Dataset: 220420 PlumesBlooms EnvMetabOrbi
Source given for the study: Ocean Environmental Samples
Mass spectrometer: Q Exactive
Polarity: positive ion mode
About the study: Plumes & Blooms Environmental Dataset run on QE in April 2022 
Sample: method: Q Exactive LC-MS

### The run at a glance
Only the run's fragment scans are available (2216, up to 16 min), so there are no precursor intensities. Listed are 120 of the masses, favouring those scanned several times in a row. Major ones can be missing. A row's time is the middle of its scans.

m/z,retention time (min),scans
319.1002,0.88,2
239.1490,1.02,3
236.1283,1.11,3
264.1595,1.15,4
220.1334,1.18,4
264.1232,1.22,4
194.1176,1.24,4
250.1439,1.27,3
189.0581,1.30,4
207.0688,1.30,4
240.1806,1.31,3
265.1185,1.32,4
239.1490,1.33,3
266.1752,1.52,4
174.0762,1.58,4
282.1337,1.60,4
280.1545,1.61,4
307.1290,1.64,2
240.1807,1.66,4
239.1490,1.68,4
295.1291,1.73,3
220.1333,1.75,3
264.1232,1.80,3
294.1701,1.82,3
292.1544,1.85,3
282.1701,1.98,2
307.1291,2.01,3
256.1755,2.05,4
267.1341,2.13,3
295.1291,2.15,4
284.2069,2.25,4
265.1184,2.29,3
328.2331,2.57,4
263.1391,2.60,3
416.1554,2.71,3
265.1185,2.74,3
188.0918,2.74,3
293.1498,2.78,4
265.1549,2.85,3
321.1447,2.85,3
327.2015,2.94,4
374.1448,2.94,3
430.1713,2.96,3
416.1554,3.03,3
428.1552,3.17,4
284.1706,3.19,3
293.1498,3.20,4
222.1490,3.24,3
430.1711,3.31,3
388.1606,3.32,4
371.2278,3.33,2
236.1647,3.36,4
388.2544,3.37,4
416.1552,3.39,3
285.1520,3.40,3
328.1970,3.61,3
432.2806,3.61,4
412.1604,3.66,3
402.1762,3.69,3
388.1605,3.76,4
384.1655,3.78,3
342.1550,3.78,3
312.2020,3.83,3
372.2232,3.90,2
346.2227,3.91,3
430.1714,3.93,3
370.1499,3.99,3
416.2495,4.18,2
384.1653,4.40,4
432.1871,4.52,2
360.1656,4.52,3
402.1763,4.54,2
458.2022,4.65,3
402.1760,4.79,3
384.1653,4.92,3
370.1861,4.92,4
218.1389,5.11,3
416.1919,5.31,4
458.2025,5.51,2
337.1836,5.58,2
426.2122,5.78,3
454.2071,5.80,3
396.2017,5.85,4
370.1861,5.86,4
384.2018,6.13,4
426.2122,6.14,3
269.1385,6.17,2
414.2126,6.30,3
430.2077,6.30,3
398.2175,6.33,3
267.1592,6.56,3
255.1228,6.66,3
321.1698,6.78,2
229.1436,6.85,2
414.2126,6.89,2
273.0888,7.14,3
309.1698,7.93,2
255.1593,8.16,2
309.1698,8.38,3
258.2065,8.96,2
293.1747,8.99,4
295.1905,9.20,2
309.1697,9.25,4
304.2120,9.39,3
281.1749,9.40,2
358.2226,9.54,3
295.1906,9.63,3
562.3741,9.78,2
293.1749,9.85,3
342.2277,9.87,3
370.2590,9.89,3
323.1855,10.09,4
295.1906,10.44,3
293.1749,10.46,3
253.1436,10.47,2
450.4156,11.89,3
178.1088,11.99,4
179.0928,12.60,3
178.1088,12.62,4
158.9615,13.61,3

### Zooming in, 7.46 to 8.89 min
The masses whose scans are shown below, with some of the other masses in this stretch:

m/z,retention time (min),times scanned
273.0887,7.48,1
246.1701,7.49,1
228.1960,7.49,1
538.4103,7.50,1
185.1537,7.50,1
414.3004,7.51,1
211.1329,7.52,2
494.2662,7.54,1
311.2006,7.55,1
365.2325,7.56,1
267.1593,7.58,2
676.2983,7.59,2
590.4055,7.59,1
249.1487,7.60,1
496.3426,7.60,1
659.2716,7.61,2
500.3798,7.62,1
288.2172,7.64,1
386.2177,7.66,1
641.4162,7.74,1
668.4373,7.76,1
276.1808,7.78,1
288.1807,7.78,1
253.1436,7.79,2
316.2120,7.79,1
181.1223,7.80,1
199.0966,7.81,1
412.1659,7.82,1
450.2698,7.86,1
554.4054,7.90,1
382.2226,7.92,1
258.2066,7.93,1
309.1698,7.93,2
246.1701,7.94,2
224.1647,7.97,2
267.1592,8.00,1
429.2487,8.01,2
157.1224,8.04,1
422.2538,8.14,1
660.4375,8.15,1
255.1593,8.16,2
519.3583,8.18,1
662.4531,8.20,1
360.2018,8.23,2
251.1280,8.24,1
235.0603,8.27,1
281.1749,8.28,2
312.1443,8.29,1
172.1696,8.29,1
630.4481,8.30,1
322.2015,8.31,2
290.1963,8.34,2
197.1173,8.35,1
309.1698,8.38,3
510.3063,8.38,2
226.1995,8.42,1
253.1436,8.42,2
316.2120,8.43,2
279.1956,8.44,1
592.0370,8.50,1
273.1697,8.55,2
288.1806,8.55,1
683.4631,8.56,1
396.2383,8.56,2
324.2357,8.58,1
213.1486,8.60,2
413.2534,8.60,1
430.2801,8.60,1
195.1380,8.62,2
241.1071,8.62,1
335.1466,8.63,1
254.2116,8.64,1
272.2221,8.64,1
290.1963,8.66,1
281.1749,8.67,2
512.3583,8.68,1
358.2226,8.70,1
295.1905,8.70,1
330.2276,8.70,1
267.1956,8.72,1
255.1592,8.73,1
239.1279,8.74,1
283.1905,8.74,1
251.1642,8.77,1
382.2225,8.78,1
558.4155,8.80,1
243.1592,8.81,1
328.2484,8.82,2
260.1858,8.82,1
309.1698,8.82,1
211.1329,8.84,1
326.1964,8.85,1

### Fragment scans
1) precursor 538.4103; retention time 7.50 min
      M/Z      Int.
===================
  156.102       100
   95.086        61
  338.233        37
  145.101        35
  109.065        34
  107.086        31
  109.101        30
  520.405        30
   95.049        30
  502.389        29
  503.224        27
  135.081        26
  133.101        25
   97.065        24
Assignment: Ion C31H56NO6+, likely [M+H]+ of C31H55NO6; structure open. Confidence 0.71.
Annotated peaks: 95.049: C6H7O+; 95.086: C7H11+; 97.065: C6H9O+; 107.086: C8H11+; 109.065: C7H9O+; 109.101: C8H13+; 133.101: C10H13+; 135.081: C9H11O+; 145.101: C11H13+; 156.102: C8H14NO2+; 338.233: C19H32NO4+; 502.389: C31H52NO4+ (2 H2O lost)

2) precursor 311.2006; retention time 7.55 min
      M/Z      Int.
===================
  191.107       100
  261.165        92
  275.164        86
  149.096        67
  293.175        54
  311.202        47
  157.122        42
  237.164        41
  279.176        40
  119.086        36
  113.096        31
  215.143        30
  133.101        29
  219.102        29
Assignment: Tentative composition C21H27O2+. Confidence 0.85.
Annotated peaks: 113.096: C7H13O+; 119.086: C9H11+; 133.101: C10H13+; 149.096: C10H13O+; 157.122: C9H17O2+; 191.107: C12H15O2+; 215.143: C15H19O+ (C6H8O lost); 237.164: C18H21+ (C3H6O2 lost); 311.202: C21H27O2+ precursor

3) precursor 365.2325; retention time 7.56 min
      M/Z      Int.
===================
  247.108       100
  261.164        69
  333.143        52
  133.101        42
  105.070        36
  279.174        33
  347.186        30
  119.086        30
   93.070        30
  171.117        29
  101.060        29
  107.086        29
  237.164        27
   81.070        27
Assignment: Ion C21H33O5+, likely [M+H]+ of C21H32O5; structure open. Confidence 0.85.
Annotated peaks: 81.070: C6H9+; 93.070: C7H9+; 101.060: C5H9O2+; 105.070: C8H9+; 107.086: C8H11+; 119.086: C9H11+; 133.101: C10H13+; 171.117: C13H15+; 237.164: C18H21+; 261.164: C20H21+; 279.174: C20H23O+

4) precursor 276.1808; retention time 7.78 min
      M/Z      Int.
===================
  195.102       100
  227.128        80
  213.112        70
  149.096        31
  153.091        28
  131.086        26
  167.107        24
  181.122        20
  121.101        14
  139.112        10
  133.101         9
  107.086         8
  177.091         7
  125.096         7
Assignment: Ion C13H26NO5+, likely [M+NH4]+ of C13H22O5; structure open. Confidence 0.96.
Annotated peaks: 107.086: C8H11+; 121.101: C9H13+; 125.096: C8H13O+; 131.086: C10H11+; 133.101: C10H13+; 139.112: C9H15O+; 149.096: C10H13O+; 167.107: C10H15O2+; 177.091: C11H13O2+; 181.122: C11H17O2+; 195.102: C11H15O3+; 213.112: C11H17O4+; 227.128: C12H19O4+
Possible structures for C13H22O5 [M+NH4]+ (probability): dimethyl 4-oxoundecanedioate, COC(=O)CCCCCCC(=O)CCC(=O)OC (0.43); dimethyl 6-oxoundecanedioate, COC(=O)CCCCC(=O)CCCCC(=O)OC (0.09); dimethyl 5-oxoundecanedioate, COC(=O)CCCCCC(=O)CCCC(=O)OC (0.06); dimethyl 2-(4-oxobutyl)heptanedioate, COC(=O)CCCCC(CCCC=O)C(=O)OC (0.06); none of these (0.36)

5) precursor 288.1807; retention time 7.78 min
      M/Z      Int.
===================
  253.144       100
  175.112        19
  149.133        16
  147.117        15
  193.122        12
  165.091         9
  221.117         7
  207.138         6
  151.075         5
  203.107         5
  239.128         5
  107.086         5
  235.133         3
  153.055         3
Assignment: Ion C14H26NO5+, likely [M+NH4]+ of C14H22O5; structure open. Confidence 0.99.
Annotated peaks: 107.086: C8H11+; 147.117: C11H15+; 149.133: C11H17+; 151.075: C9H11O2+; 175.112: C12H15O+; 193.122: C12H17O2+; 203.107: C13H15O2+; 207.138: C13H19O2+; 221.117: C13H17O3+; 239.128: C13H19O4+; 253.144: C14H21O4+ (H2O + NH3 lost)

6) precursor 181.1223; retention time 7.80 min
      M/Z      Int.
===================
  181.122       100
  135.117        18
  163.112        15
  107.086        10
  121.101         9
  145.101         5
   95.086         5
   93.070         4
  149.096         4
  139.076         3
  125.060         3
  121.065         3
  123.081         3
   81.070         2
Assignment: C11H16O2, seen as [M+H]+. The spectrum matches Dihydroactinidiolide, CC1(C)CCCC2(C)OC(=O)C=C12 (MSI level 2). A positional isomer or stereoisomer could give the same spectrum.
Annotated peaks: 81.070: C6H9+; 93.070: C7H9+ (C4H8O2 lost); 95.086: C7H11+ (C4H6O2 lost); 107.086: C8H11+ (C3H6O2 lost); 121.065: C8H9O+ (C3H8O lost); 121.101: C9H13+ (C2H4O2 lost); 123.081: C8H11O+ (C3H6O lost); 125.060: C7H9O2+ (C4H8 lost); 135.117: C10H15+ (CH2O2 lost); 139.076: C8H11O2+ (C3H6 lost); 145.101: C11H13+ (2 H2O lost); 163.112: C11H15O+ (H2O lost); 181.122: C11H17O2+ precursor

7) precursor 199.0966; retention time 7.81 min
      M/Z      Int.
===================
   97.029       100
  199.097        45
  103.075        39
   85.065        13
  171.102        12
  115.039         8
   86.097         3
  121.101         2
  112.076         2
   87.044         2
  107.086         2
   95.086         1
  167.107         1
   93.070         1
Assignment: Ion formula C10H15O4+; adduct and structure open. Confidence 0.99.
Annotated peaks: 85.065: C5H9O+; 97.029: C5H5O2+; 103.075: C5H11O2+ (C5H4O2 lost); 115.039: C5H7O3+ (C5H8O lost); 171.102: C9H15O3+ (CO lost); 199.097: C10H15O4+ precursor

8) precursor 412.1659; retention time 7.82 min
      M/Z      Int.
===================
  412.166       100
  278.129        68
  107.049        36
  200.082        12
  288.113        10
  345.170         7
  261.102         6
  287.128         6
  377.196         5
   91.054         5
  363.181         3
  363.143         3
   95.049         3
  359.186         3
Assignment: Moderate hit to Coelenteramide, OC(Cc1ccc(O)cc1)=Nc1ncc(-c2ccc(O)cc2)nc1Cc1ccccc1; C25H21N3O3 as [M+H]+. The formula is firmer than the structure. Belongs to Benzenoids / Benzene and substituted derivatives.
Annotated peaks: 91.054: C7H7+; 107.049: C7H7O+; 200.082: C11H10N3O+; 261.102: C17H13N2O+; 278.129: C17H16N3O+; 288.113: C18H14N3O+; 412.166: C25H22N3O3+ precursor

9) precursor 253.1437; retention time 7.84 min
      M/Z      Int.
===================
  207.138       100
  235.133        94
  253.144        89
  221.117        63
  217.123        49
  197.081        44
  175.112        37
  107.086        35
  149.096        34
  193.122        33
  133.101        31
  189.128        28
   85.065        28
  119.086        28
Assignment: Ion formula C14H21O4+; adduct and structure open. Confidence 1.00.
Annotated peaks: 85.065: C5H9O+; 107.086: C8H11+; 119.086: C9H11+; 133.101: C10H13+; 149.096: C10H13O+; 175.112: C12H15O+ (C2H6O3 lost); 189.128: C13H17O+ (CH2O2 + H2O lost); 193.122: C12H17O2+ (C2H4O2 lost); 197.081: C10H13O4+ (C4H8 lost); 207.138: C13H19O2+ (CH2O2 lost); 217.123: C14H17O2+ (2 H2O lost); 221.117: C13H17O3+ (CH4O lost); 235.133: C14H19O3+ (H2O lost); 253.144: C14H21O4+ precursor

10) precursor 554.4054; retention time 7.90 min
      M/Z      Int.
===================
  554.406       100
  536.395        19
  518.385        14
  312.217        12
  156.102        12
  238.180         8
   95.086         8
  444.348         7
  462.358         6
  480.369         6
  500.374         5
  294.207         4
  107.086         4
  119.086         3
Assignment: Ion C31H56NO7+, likely [M+H]+ of C31H55NO7; structure open. Confidence 0.88.
Annotated peaks: 95.086: C7H11+; 107.086: C8H11+; 119.086: C9H11+; 156.102: C8H14NO2+; 238.180: C14H24NO2+; 294.207: C17H28NO3+; 312.217: C17H30NO4+; 444.348: C28H46NO3+; 462.358: C28H48NO4+ (C3H8O3 lost); 480.369: C28H50NO5+ (C3H6O2 lost); 500.374: C31H50NO4+ (3 H2O lost); 518.385: C31H52NO5+ (2 H2O lost); 536.395: C31H54NO6+ (H2O lost); 554.406: C31H56NO7+ precursor

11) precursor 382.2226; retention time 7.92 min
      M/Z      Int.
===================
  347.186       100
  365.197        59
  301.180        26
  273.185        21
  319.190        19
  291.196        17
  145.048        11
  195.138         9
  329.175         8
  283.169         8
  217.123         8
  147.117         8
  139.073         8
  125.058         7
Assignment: Ion C20H32NO6+, likely [M+NH4]+ of C20H28O6; structure open. Confidence 1.00.
Annotated peaks: 147.117: C11H15+; 195.138: C12H19O2+; 217.123: C14H17O2+; 273.185: C18H25O2+; 283.169: C19H23O2+; 291.196: C18H27O3+ (C2H5NO3 lost); 301.180: C19H25O3+; 319.190: C19H27O4+ (CH5NO2 lost); 329.175: C20H25O4+ (2 H2O + NH3 lost); 347.186: C20H27O5+ (H2O + NH3 lost); 365.197: C20H29O6+ (NH3 lost)

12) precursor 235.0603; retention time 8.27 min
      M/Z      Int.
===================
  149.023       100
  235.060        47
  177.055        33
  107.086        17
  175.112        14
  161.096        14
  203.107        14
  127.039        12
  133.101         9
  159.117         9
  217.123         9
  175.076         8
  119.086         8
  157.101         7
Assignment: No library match. Tentative formulas, best first: C12H11O5+ 0.61. The first would be C12H10O5 as [M+H]+. Assuming C12H11O5+: assigned product ions: 177.055 C10H9O3+, 149.023 C8H5O3+, 127.039 C6H7O3+, 119.086 C9H11+.

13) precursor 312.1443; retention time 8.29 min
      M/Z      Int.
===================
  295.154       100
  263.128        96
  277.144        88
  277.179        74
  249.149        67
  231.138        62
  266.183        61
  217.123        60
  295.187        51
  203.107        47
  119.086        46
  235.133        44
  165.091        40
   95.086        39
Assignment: Tentative composition C15H22NO6+. The call may need more than this one scan. Confidence 0.59.
Annotated peaks: 95.086: C7H11+; 119.086: C9H11+; 165.091: C10H13O2+; 203.107: C13H15O2+; 217.123: C14H17O2+ (CH5NO4 lost); 235.133: C14H19O3+ (CH3NO3 lost)

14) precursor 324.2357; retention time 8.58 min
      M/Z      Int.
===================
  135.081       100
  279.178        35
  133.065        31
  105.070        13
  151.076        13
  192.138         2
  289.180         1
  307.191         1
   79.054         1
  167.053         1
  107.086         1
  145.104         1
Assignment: Tentative composition C19H34NOS+. Confidence 0.53.
Annotated peaks: 105.070: C8H9+; 133.065: C9H9O+; 135.081: C9H11O+; 279.178: C17H27OS+ (C2H7N lost)

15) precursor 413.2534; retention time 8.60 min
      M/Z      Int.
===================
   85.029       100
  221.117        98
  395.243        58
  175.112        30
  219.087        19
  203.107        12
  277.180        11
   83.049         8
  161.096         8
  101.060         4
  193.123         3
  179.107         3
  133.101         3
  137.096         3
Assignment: Tentative composition C22H37O7+. Confidence 0.80.
Annotated peaks: 83.049: C5H7O+; 85.029: C4H5O2+; 161.096: C11H13O+; 175.112: C12H15O+; 203.107: C13H15O2+; 219.087: C9H15O6+; 221.117: C13H17O3+; 277.180: C17H25O3+; 395.243: C22H35O6+ (H2O lost)

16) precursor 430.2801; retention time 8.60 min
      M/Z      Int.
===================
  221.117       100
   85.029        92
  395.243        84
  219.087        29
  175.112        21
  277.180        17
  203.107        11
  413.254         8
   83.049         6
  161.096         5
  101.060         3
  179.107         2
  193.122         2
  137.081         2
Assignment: Ion formula C22H40NO7+; adduct and structure open. Confidence 0.91.
Annotated peaks: 83.049: C5H7O+; 85.029: C4H5O2+; 161.096: C11H13O+; 175.112: C12H15O+; 203.107: C13H15O2+; 219.087: C9H15O6+; 221.117: C13H17O3+; 395.243: C22H35O6+ (H2O + NH3 lost); 413.254: C22H37O7+ (NH3 lost)

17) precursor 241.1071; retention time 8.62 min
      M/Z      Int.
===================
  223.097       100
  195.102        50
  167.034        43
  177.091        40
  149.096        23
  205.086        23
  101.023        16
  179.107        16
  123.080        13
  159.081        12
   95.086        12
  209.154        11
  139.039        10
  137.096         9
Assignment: Ion C12H17O5+, likely [M+H]+ of C12H16O5; structure open. Confidence 0.89.
Annotated peaks: 95.086: C7H11+; 101.023: C4H5O3+; 123.080: C8H11O+; 137.096: C9H13O+; 139.039: C7H7O3+; 149.096: C10H13O+ (C2H4O4 lost); 159.081: C11H11O+; 167.034: C8H7O4+ (C4H10O lost); 177.091: C11H13O2+ (CH2O2 + H2O lost); 179.107: C11H15O2+ (CH2O3 lost); 195.102: C11H15O3+ (CH2O2 lost); 205.086: C12H13O3+ (2 H2O lost); 223.097: C12H15O4+ (H2O lost)

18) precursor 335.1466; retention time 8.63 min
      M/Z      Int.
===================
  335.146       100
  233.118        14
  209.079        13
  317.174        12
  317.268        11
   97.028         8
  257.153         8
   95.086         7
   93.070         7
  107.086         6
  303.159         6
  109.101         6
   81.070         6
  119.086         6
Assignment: Tentative composition C16H24NaO6+. Confidence 0.54.
Annotated peaks: 81.070: C6H9+; 93.070: C7H9+; 95.086: C7H11+; 97.028: C5H5O2+; 107.086: C8H11+; 109.101: C8H13+; 119.086: C9H11+; 209.079: C9H14NaO4+; 233.118: C14H17O3+; 335.146: C16H24NaO6+ precursor

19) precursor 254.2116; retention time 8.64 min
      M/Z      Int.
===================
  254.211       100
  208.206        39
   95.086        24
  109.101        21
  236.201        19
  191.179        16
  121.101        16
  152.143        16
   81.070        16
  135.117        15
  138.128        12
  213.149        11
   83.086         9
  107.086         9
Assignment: Ion formula C15H28NO2+; adduct and structure open. Confidence 0.99.
Annotated peaks: 81.070: C6H9+; 83.086: C6H11+; 95.086: C7H11+; 107.086: C8H11+; 109.101: C8H13+; 121.101: C9H13+; 135.117: C10H15+; 138.128: C9H16N+; 152.143: C10H18N+; 191.179: C14H23+ (CH5NO2 lost); 208.206: C14H26N+ (CH2O2 lost); 236.201: C15H26NO+ (H2O lost); 254.211: C15H28NO2+ precursor

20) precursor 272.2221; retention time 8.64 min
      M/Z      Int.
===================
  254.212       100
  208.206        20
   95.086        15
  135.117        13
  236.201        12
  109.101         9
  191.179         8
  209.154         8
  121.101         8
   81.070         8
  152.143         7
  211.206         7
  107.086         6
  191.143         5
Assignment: Ion C15H30NO3+, likely [M+H]+ of C15H29NO3; structure open. Confidence 0.97.
Annotated peaks: 81.070: C6H9+; 95.086: C7H11+; 107.086: C8H11+; 109.101: C8H13+; 121.101: C9H13+; 135.117: C10H15+; 152.143: C10H18N+; 191.143: C13H19O+; 191.179: C14H23+; 208.206: C14H26N+ (CH2O2 + H2O lost); 209.154: C13H21O2+; 211.206: C14H27O+ (CH3NO2 lost); 236.201: C15H26NO+ (2 H2O lost); 254.212: C15H28NO2+ (H2O lost)
Possible structures for C15H29NO3 [M+H]+ (probability): 15-amino-15-oxopentadecanoic acid, NC(=O)CCCCCCCCCCCCCC(=O)O (in silico) (0.16); none of these (0.84)

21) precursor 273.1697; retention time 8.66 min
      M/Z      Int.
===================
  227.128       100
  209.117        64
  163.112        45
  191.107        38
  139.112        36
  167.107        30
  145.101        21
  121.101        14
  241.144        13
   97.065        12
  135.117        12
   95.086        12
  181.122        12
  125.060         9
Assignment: Ion C14H25O5+, likely [M+H]+ of C14H24O5; structure open. Confidence 1.00.
Annotated peaks: 95.086: C7H11+; 97.065: C6H9O+; 121.101: C9H13+; 125.060: C7H9O2+; 135.117: C10H15+; 139.112: C9H15O+; 145.101: C11H13+; 163.112: C11H15O+; 167.107: C10H15O2+; 181.122: C11H17O2+ (C3H8O3 lost); 191.107: C12H15O2+; 209.117: C12H17O3+; 227.128: C12H19O4+ (C2H6O lost); 241.144: C13H21O4+ (CH4O lost)

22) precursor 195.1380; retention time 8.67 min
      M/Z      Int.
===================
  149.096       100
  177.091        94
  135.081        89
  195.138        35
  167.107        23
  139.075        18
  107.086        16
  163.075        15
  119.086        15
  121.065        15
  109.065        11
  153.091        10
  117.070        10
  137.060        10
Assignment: Ion formula C12H19O2+; adduct and structure open. Confidence 1.00.
Annotated peaks: 107.086: C8H11+ (C4H8O2 lost); 109.065: C7H9O+ (C5H10O lost); 117.070: C9H9+; 119.086: C9H11+ (C3H8O2 lost); 121.065: C8H9O+ (C4H10O lost); 135.081: C9H11O+ (C3H8O lost); 137.060: C8H9O2+ (C4H10 lost); 139.075: C8H11O2+ (C4H8 lost); 149.096: C10H13O+ (C2H6O lost); 153.091: C9H13O2+ (C3H6 lost); 167.107: C10H15O2+ (C2H4 lost); 195.138: C12H19O2+ precursor

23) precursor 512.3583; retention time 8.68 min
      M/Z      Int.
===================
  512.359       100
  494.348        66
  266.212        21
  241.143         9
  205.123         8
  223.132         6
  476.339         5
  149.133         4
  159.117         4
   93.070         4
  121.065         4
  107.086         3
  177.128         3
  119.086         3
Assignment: Ion C28H50NO7+, likely [M+H]+ of C28H49NO7; structure open. Confidence 0.84.
Annotated peaks: 93.070: C7H9+; 107.086: C8H11+; 119.086: C9H11+; 121.065: C8H9O+; 149.133: C11H17+; 159.117: C12H15+; 177.128: C12H17O+; 205.123: C13H17O2+; 223.132: C13H19O3+; 241.143: C13H21O4+; 266.212: C16H28NO2+; 476.339: C28H46NO5+ (2 H2O lost); 494.348: C28H48NO6+ (H2O lost); 512.359: C28H50NO7+ precursor

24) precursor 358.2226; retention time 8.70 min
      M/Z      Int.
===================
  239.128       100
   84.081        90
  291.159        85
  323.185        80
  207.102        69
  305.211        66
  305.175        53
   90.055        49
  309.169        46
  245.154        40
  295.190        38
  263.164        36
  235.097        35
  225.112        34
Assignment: Ion formula C18H32NO6+; adduct and structure open. Confidence 1.00.
Annotated peaks: 225.112: C12H17O4+; 239.128: C13H19O4+; 245.154: C16H21O2+; 263.164: C16H23O3+; 291.159: C17H23O4+; 295.190: C17H27O4+ (CH5NO2 lost); 305.175: C18H25O4+ (2 H2O + NH3 lost); 309.169: C17H25O5+; 323.185: C18H27O5+ (H2O + NH3 lost)

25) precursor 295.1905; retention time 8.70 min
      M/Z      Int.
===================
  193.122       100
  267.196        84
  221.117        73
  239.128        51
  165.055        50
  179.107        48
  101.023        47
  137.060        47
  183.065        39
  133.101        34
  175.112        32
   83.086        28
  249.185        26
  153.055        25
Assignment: Ion formula C17H27O4+; adduct and structure open. Confidence 0.99.
Annotated peaks: 83.086: C6H11+; 101.023: C4H5O3+; 133.101: C10H13+; 137.060: C8H9O2+; 153.055: C8H9O3+; 165.055: C9H9O3+; 175.112: C12H15O+; 179.107: C11H15O2+; 183.065: C9H11O4+; 193.122: C12H17O2+; 221.117: C13H17O3+ (C4H10O lost); 239.128: C13H19O4+ (C4H8 lost); 249.185: C16H25O2+ (CH2O2 lost); 267.196: C16H27O3+ (CO lost)

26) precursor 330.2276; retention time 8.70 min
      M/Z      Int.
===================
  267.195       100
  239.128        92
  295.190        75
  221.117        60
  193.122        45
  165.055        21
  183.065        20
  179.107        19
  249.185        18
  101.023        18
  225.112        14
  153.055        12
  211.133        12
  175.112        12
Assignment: Ion C17H32NO5+, likely [M+NH4]+ of C17H28O5; structure open. Confidence 0.96.
Annotated peaks: 101.023: C4H5O3+; 153.055: C8H9O3+; 165.055: C9H9O3+; 175.112: C12H15O+; 179.107: C11H15O2+; 211.133: C12H19O3+; 249.185: C16H25O2+; 267.195: C16H27O3+ (CH5NO2 lost); 295.190: C17H27O4+ (H2O + NH3 lost)

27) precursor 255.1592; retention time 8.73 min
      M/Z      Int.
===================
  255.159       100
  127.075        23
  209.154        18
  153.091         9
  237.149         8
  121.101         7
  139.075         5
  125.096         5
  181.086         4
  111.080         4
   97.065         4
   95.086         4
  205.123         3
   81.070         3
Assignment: Ion formula C14H23O4+; adduct and structure open. Confidence 0.99.
Annotated peaks: 81.070: C6H9+; 95.086: C7H11+; 97.065: C6H9O+; 111.080: C7H11O+; 121.101: C9H13+; 125.096: C8H13O+; 127.075: C7H11O2+; 139.075: C8H11O2+; 153.091: C9H13O2+; 181.086: C10H13O3+ (C4H10O lost); 205.123: C13H17O2+; 209.154: C13H21O2+ (CH2O2 lost); 237.149: C14H21O3+ (H2O lost); 255.159: C14H23O4+ precursor

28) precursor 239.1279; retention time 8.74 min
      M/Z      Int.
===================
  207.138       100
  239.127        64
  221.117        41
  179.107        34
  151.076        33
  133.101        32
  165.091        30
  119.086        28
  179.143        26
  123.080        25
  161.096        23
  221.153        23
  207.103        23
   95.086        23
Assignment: Ion formula C13H19O4+; adduct and structure open. Confidence 1.00.
Annotated peaks: 95.086: C7H11+; 119.086: C9H11+; 123.080: C8H11O+; 133.101: C10H13+; 151.076: C9H11O2+ (C4H8O2 lost); 161.096: C11H13O+ (C2H6O3 lost); 165.091: C10H13O2+ (C3H6O2 lost); 179.107: C11H15O2+ (C2H4O2 lost); 207.103: C12H15O3+ (CH4O lost); 221.117: C13H17O3+ (H2O lost); 239.127: C13H19O4+ precursor

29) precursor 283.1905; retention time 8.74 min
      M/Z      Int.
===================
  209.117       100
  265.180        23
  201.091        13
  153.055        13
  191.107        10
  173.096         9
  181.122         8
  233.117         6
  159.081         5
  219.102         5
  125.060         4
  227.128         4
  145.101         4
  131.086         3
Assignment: Ion C16H27O4+, likely [M+H]+ of C16H26O4; structure open. Confidence 0.91.
Annotated peaks: 125.060: C7H9O2+; 153.055: C8H9O3+; 181.122: C11H17O2+; 209.117: C12H17O3+ (C4H10O lost); 265.180: C16H25O3+ (H2O lost)

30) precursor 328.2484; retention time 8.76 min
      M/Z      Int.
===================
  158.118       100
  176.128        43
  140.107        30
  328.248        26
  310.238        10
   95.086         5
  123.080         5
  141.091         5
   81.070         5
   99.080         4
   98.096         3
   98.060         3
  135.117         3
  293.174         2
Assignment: [M+H]+ of C18H33NO4; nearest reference CC(C)CC1NC(=O)CCCCCCCC(C)OC(=O)CC1O, or a close isomer.
Annotated peaks: 123.080: C8H11O+; 135.117: C10H15+; 140.107: C8H14NO+; 158.118: C8H16NO2+; 176.128: C8H18NO3+; 310.238: C18H32NO3+ (H2O lost); 328.248: C18H34NO4+ precursor

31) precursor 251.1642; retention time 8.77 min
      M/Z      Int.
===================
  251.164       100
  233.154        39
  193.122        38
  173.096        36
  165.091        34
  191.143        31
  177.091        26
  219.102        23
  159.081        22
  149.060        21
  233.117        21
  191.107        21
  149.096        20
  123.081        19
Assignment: Ion formula C15H23O3+; adduct and structure open. Confidence 1.00.
Annotated peaks: 123.081: C8H11O+; 149.060: C9H9O2+; 149.096: C10H13O+; 165.091: C10H13O2+ (C5H10O lost); 173.096: C12H13O+; 177.091: C11H13O2+ (C4H10O lost); 191.107: C12H15O2+ (C3H8O lost); 191.143: C13H19O+ (C2H4O2 lost); 193.122: C12H17O2+ (C3H6O lost); 233.154: C15H21O2+ (H2O lost); 251.164: C15H23O3+ precursor

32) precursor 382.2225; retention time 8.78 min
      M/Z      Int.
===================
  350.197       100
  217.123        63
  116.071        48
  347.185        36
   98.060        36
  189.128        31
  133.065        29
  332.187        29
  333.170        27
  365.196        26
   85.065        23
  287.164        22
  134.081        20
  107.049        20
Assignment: Ion formula C20H32NO6+; adduct and structure open. Confidence 0.99.
Annotated peaks: 85.065: C5H9O+; 107.049: C7H7O+; 133.065: C9H9O+; 189.128: C13H17O+; 217.123: C14H17O2+; 287.164: C18H23O3+; 332.187: C19H26NO4+; 333.170: C19H25O5+; 347.185: C20H27O5+ (H2O + NH3 lost); 350.197: C19H28NO5+ (CH4O lost); 365.196: C20H29O6+ (NH3 lost)

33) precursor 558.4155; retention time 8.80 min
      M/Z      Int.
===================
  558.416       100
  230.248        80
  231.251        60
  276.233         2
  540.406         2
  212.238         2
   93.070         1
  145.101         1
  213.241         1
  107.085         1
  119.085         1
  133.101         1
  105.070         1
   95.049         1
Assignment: Ion formula C34H56NO5+; adduct and structure open. Confidence 0.91.
Annotated peaks: 230.248: C14H32NO+; 558.416: C34H56NO5+ precursor

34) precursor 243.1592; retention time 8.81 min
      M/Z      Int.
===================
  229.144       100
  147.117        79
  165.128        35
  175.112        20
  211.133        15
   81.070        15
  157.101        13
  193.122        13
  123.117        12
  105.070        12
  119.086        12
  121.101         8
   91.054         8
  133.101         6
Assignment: Tentatively the lipid FA 12:2;O2 methyl ester (C13H22O4, [M+H]+). Confidence 0.55.
Annotated peaks: 81.070: C6H9+; 91.054: C7H7+; 105.070: C8H9+; 119.086: C9H11+; 121.101: C9H13+; 123.117: C9H15+; 133.101: C10H13+; 147.117: C11H15+; 157.101: C12H13+; 165.128: C11H17O+ (C2H6O3 lost); 175.112: C12H15O+; 193.122: C12H17O2+; 211.133: C12H19O3+ (CH4O lost); 229.144: C12H21O4+ (CH2 lost)

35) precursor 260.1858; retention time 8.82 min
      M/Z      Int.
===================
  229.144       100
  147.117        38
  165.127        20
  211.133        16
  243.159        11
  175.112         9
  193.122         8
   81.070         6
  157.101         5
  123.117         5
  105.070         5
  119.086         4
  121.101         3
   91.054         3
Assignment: Comes out with scan 34, and the two masses fit one molecule, C13H22O4, as [M+H]+ there and [M+NH4]+ here. So this ion is probably C13H26NO4+.
Annotated peaks: 81.070: C6H9+; 105.070: C8H9+; 119.086: C9H11+; 123.117: C9H15+; 147.117: C11H15+; 157.101: C12H13+; 165.127: C11H17O+; 175.112: C12H15O+; 193.122: C12H17O2+; 211.133: C12H19O3+; 229.144: C12H21O4+ (CH5N lost); 243.159: C13H23O4+ (NH3 lost)

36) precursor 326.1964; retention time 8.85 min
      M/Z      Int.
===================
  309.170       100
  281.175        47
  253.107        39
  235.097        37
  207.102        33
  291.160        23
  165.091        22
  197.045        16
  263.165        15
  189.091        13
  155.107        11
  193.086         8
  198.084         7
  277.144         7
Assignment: Ion C17H28NO5+, likely [M+NH4]+ of C17H24O5; structure open. Confidence 0.97.
Annotated peaks: 155.107: C9H15O2+; 165.091: C10H13O2+; 193.086: C11H13O3+; 197.045: C9H9O5+; 207.102: C12H15O3+; 253.107: C13H17O5+ (C4H11N lost); 263.165: C16H23O3+ (CH5NO2 lost); 277.144: C16H21O4+; 281.175: C16H25O4+ (CH3NO lost); 291.160: C17H23O4+ (H2O + NH3 lost); 309.170: C17H25O5+ (NH3 lost)

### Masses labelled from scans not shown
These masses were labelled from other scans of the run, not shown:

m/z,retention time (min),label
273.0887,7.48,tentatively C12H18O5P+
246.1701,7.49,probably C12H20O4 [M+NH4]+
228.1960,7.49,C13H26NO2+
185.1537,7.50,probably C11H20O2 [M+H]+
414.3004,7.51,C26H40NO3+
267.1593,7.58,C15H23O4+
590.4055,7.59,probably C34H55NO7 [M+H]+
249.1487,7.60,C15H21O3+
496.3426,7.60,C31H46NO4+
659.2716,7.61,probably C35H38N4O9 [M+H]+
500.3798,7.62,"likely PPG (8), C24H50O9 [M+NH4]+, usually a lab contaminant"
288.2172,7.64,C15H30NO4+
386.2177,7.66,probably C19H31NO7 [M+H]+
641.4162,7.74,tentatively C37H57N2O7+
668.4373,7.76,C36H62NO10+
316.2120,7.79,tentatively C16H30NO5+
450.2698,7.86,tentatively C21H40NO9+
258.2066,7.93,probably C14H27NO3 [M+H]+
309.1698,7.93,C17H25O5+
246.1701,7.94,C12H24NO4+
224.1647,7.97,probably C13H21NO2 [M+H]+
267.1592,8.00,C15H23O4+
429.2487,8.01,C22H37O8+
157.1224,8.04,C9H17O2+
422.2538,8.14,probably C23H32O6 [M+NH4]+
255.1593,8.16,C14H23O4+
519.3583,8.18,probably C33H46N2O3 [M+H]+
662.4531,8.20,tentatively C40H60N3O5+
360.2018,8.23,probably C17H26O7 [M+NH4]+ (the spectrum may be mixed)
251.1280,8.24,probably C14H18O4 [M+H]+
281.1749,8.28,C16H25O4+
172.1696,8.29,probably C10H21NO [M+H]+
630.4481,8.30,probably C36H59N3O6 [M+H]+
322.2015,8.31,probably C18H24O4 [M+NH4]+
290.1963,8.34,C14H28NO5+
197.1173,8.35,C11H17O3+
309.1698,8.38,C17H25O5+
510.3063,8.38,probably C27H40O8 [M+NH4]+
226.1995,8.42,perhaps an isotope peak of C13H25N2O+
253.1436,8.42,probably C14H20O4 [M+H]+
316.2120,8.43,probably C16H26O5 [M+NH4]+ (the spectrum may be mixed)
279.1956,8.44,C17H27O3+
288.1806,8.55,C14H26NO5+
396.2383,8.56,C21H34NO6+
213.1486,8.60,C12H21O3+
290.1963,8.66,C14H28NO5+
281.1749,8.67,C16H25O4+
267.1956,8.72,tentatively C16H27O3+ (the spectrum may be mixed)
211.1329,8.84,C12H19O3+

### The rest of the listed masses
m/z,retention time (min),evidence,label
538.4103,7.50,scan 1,probably C31H55NO6 [M+H]+
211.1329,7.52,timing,probably [M+H-H2O]+ of the molecule that gives 246.1701 (C12H20O4)
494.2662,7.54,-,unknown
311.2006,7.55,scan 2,tentatively C21H27O2+
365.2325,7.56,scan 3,probably C21H32O5 [M+H]+
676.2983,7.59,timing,probably [M+NH4]+ of the molecule that gives 659.2716 (C35H38N4O9)
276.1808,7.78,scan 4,probably C13H22O5 [M+NH4]+
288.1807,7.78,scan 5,probably C14H22O5 [M+NH4]+
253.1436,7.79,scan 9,C14H21O4+
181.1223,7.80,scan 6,"putatively Dihydroactinidiolide, C11H16O2 [M+H]+"
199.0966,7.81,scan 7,C10H15O4+
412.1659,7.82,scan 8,"tentatively Coelenteramide or an isomer, C25H21N3O3 [M+H]+"
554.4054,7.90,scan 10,probably C31H55NO7 [M+H]+
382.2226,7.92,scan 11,probably C20H28O6 [M+NH4]+
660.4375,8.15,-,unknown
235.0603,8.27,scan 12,unknown
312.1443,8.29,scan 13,tentatively C15H22NO6+
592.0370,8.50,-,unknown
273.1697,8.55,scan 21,probably C14H24O5 [M+H]+
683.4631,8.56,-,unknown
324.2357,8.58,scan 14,tentatively C19H34NOS+
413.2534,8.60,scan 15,tentatively C22H37O7+
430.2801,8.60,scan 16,C22H40NO7+
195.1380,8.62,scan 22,C12H19O2+
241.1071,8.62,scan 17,probably C12H16O5 [M+H]+
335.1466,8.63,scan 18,tentatively C16H24NaO6+
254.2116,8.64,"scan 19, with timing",probably [M+H-H2O]+ of the molecule that gives 272.2221 (C15H29NO3)
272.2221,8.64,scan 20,probably C15H29NO3 [M+H]+
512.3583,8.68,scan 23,probably C28H49NO7 [M+H]+
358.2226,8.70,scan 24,C18H32NO6+
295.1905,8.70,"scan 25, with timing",probably [M+H-H2O]+ of the molecule that gives 330.2276 (C17H28O5)
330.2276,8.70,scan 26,probably C17H28O5 [M+NH4]+
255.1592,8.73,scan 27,C14H23O4+
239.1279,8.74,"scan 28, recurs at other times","C13H19O4+ (perhaps background, or a peak's tail)"
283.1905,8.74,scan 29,probably C16H26O4 [M+H]+
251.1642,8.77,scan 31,C15H23O3+
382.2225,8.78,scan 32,C20H32NO6+
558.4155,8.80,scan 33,C34H56NO5+
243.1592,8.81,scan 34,"tentatively FA 12:2;O2 methyl ester, C13H22O4 [M+H]+"
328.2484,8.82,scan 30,"tentatively CC(C)CC1NC(=O)CCCCCCCC(C)OC(=O)CC1O or an isomer, C18H33NO4 [M+H]+"
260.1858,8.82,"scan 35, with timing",probably [M+NH4]+ of the molecule that gives 243.1592 (tentatively FA 12:2;O2 methyl ester)
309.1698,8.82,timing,probably [M+H]+ of the molecule that gives 326.1964 (C17H24O5)
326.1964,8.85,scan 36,probably C17H24O5 [M+NH4]+

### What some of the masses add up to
- At 7.49 min, 2 masses probably come from one molecule, C12H20O4: 246.1701 [M+NH4]+ and 211.1329 [M+H-H2O]+.
- At 7.61 min, 2 masses probably come from one molecule, C35H38N4O9: 659.2716 [M+H]+ and 676.2983 [M+NH4]+.
- At 8.64 min, 2 masses probably come from one molecule, C15H29NO3: 272.2221 [M+H]+ and 254.2116 [M+H-H2O]+.
- At 8.70 min, 2 masses probably come from one molecule, C17H28O5: 330.2276 [M+NH4]+ and 295.1905 [M+H-H2O]+.
- At 8.81 min, 2 masses probably come from one molecule, tentatively FA 12:2;O2 methyl ester (C13H22O4): 243.1592 [M+H]+ and 260.1858 [M+NH4]+.
- At 8.85 min, 2 masses probably come from one molecule, C17H24O5: 326.1964 [M+NH4]+ and 309.1698 [M+H]+.